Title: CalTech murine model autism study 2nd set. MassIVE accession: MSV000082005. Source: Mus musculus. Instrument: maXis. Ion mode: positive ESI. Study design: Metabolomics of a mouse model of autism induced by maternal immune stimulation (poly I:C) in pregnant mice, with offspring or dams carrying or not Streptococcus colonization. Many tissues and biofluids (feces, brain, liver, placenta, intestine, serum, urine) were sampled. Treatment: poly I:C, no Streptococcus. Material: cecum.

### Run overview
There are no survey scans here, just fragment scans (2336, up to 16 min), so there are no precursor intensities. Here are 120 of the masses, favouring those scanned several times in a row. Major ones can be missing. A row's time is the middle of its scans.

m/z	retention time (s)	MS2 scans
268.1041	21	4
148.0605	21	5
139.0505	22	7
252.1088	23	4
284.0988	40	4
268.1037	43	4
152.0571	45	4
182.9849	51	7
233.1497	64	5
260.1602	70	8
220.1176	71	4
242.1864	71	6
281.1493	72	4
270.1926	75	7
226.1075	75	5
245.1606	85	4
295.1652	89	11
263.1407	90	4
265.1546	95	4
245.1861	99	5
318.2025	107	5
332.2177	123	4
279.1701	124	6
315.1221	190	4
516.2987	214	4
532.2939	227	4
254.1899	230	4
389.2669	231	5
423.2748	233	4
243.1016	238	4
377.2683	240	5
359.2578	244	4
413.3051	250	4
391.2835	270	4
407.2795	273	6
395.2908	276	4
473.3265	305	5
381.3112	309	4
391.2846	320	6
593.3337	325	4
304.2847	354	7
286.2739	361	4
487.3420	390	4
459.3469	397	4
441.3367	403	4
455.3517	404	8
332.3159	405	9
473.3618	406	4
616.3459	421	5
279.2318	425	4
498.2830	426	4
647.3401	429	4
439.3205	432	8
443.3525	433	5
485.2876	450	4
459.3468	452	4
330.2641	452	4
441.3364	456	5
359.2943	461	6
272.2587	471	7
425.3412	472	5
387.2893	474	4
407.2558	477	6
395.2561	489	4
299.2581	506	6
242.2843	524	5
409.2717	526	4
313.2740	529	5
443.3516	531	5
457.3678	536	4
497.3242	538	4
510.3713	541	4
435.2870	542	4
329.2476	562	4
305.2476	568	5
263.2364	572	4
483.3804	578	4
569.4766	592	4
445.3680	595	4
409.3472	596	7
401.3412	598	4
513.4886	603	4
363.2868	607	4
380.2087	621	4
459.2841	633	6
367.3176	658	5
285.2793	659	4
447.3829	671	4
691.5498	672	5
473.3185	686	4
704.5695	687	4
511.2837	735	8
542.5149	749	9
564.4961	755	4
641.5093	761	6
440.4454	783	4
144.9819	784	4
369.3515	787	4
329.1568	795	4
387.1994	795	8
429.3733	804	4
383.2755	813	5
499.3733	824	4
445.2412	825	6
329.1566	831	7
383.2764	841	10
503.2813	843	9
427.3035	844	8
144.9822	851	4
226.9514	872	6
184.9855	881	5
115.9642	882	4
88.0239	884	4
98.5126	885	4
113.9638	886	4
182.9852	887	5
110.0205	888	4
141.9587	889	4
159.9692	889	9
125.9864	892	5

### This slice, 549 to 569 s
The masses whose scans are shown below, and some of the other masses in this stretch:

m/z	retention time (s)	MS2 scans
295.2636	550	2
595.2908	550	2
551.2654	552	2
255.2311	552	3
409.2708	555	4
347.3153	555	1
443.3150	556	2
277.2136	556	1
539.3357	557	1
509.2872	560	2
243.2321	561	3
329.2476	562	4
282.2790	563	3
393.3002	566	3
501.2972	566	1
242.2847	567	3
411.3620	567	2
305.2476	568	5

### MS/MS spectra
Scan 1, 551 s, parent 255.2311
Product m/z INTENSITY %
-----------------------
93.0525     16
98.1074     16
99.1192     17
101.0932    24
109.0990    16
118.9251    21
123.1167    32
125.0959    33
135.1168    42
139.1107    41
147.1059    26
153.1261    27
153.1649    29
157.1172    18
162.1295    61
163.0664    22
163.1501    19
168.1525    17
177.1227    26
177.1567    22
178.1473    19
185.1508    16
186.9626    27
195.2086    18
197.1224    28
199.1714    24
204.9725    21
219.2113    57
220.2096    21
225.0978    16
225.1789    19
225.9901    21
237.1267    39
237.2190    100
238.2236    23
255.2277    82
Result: Ion formula C16H31O2+; adduct and structure open.

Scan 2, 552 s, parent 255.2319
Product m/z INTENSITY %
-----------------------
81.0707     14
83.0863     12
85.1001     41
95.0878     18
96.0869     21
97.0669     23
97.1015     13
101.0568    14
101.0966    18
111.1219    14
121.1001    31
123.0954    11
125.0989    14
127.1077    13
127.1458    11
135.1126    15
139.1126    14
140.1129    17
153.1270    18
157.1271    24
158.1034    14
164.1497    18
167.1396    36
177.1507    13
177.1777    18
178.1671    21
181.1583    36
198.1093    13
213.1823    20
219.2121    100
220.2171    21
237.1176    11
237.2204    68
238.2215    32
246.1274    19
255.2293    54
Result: Ion formula C16H31O2+; adduct and structure open.

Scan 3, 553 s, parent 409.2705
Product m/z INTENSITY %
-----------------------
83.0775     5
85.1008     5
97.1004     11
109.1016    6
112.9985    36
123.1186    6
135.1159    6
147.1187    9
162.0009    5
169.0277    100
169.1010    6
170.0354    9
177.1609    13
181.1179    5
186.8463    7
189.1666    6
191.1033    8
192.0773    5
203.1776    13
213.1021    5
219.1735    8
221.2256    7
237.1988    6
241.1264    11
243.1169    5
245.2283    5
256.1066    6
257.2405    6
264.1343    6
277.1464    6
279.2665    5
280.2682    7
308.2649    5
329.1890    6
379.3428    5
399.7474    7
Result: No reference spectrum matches. No confident formula. Low-mass fragments fit 169.1010 C13H13+, 109.1016 C8H13+.

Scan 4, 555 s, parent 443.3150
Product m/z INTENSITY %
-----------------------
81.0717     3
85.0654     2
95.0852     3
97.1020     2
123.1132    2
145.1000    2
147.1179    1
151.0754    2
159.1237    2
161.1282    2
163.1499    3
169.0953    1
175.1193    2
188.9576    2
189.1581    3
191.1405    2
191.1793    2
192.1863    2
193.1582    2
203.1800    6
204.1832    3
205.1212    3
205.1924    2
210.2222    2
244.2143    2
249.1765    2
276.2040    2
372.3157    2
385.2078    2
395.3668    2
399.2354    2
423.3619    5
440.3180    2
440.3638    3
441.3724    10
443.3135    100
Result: Ion formula probably C28H43O4+.

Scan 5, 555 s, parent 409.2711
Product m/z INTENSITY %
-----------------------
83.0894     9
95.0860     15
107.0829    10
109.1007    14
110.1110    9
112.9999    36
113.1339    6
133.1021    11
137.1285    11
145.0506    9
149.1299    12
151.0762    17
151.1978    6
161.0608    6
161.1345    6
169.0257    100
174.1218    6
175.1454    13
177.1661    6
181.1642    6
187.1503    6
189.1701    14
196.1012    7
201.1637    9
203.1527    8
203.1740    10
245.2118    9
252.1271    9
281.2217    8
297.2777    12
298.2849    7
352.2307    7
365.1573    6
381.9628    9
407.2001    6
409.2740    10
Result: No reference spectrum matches. No confident formula. Low-mass fragments fit 109.1007 C8H13+, 95.0860 C7H11+.

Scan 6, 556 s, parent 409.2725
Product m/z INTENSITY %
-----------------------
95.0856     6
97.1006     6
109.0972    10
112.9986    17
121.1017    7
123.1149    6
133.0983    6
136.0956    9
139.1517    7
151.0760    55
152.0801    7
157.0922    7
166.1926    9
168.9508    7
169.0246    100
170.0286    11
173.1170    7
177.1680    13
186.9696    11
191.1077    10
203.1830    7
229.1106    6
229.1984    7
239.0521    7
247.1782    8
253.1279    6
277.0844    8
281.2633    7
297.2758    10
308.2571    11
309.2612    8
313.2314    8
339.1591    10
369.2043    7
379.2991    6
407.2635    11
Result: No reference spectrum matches. No confident formula. Low-mass fragments fit 169.0246 C6H5N2O4+, 151.0760 C9H11O2+, 121.1017 C9H13+, 97.1006 C7H13+, 95.0856 C7H11+.

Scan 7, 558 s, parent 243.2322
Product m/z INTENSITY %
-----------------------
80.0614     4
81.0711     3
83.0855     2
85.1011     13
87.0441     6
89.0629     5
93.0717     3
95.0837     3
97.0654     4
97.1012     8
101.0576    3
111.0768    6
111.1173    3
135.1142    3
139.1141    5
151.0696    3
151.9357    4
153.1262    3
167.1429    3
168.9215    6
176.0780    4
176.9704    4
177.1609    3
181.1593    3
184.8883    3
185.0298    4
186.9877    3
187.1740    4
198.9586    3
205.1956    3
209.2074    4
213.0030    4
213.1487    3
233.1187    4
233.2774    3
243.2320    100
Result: Ion formula probably C15H31O2+.

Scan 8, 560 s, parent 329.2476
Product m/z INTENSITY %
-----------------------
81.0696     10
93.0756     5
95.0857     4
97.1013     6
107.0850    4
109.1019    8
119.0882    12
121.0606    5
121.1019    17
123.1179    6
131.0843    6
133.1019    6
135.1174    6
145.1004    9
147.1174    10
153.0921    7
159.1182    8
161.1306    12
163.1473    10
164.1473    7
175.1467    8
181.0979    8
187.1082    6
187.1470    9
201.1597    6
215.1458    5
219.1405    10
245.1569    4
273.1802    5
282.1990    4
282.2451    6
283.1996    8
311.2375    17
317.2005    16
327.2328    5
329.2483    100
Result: Ion formula C22H33O2+; adduct and structure open.

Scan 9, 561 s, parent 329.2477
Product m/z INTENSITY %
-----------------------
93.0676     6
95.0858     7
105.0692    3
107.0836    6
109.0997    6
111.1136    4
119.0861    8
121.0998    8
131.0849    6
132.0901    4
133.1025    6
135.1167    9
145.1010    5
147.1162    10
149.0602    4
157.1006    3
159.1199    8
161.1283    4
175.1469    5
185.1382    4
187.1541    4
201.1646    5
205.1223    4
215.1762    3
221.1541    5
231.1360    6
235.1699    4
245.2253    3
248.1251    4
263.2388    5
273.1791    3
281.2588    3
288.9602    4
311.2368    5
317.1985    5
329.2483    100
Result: Ion formula C22H33O2+; adduct and structure open.

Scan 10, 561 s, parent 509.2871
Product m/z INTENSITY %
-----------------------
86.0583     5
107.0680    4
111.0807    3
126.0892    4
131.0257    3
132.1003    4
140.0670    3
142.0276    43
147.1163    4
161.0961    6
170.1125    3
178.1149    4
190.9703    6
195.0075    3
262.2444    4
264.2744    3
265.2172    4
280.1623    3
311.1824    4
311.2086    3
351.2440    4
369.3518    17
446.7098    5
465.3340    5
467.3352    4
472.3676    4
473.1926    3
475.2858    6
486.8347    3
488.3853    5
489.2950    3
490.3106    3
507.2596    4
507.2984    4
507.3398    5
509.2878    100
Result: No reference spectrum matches. No confident formula. Low-mass fragments fit 147.1163 C11H15+, 111.0807 C7H11O+.

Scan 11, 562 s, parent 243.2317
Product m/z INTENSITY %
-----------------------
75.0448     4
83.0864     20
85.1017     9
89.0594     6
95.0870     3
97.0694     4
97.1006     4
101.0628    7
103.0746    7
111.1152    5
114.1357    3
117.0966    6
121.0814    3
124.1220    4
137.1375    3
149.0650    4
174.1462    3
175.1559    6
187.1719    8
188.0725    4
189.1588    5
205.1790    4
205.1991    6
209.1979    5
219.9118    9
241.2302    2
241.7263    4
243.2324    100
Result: A weak lead: FA 15:0, C15H30O2, [M+H]+.

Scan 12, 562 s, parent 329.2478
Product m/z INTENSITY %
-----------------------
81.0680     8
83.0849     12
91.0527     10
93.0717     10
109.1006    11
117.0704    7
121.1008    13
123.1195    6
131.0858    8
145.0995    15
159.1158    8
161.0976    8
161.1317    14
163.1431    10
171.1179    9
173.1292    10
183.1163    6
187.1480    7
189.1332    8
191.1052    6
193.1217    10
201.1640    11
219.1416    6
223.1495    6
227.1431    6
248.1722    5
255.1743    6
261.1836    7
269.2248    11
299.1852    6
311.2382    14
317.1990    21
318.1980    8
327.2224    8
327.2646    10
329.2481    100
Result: Ion formula C22H33O2+; adduct and structure open.

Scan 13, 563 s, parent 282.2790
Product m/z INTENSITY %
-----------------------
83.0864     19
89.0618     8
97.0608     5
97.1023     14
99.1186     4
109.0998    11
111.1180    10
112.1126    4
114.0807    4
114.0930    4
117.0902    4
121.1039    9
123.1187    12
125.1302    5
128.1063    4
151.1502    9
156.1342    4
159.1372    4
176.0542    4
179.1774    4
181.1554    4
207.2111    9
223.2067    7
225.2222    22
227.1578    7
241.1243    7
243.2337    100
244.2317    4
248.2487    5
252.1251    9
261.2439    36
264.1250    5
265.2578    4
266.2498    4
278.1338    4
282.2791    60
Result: Ion formula probably C18H36NO+.

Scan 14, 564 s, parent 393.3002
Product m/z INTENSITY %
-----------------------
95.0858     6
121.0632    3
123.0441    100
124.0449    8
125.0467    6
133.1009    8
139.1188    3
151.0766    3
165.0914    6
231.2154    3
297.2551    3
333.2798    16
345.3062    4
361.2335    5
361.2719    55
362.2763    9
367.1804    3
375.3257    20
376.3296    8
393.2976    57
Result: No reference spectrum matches. No confident formula. Losses from the precursor: C2H4O2 to 333.2798. Low-mass fragments fit 165.0914 C10H13O2+, 133.1009 C10H13+, 123.0441 C7H7O2+, 95.0858 C7H11+.

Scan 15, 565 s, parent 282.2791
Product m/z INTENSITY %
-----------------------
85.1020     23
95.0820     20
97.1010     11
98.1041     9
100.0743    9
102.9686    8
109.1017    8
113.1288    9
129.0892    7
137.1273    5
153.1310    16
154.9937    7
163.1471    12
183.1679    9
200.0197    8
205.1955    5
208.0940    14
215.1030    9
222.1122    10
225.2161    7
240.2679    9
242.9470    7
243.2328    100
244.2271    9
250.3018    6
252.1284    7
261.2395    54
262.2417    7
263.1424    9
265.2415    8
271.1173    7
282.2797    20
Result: Ion formula probably C18H36NO+. Much of the strong signal is not assigned to this ion.

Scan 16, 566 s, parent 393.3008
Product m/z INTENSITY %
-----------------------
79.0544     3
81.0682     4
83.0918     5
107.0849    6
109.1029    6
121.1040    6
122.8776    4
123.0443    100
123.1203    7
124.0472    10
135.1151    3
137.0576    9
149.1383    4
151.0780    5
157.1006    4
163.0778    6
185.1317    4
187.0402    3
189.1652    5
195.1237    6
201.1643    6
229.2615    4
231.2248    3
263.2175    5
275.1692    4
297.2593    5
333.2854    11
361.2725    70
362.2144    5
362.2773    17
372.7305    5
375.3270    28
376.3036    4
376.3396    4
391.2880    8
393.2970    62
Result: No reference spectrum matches. No confident formula. Low-mass fragments fit 123.0443 C7H7O2+, 107.0849 C8H11+.

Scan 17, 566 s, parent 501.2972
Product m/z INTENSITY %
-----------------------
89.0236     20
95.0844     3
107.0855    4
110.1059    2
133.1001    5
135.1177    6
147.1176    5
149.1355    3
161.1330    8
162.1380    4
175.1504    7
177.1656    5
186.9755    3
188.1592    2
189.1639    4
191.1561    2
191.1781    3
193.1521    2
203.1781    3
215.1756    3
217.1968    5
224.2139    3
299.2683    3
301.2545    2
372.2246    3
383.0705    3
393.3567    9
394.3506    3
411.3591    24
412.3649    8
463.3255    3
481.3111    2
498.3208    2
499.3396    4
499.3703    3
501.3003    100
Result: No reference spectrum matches. No confident formula. Low-mass fragments fit 161.1330 C12H17+, 147.1176 C11H15+, 107.0855 C8H11+, 89.0236 C3H5O3+.

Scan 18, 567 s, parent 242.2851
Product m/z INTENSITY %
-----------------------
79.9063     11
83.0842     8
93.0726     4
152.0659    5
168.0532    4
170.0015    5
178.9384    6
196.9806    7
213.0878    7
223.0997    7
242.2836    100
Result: Ion formula probably C16H36N+. This scan alone may not settle the call.

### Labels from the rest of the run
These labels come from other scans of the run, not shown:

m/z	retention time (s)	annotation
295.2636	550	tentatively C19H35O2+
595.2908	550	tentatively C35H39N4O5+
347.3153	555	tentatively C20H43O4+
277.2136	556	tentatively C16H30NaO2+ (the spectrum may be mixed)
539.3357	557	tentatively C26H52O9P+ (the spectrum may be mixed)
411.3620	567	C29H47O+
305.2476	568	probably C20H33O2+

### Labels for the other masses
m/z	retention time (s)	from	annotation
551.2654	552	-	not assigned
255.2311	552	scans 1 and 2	probably C16H31O2+
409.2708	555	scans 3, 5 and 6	not assigned
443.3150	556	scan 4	tentatively C28H43O4+
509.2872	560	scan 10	not assigned
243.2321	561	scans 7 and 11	tentatively FA 15:0, C15H30O2 [M+H]+
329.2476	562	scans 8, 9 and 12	probably C22H33O2+
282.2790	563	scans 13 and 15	tentatively C18H36NO+
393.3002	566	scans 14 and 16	not assigned
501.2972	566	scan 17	not assigned
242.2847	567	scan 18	tentatively C16H36N+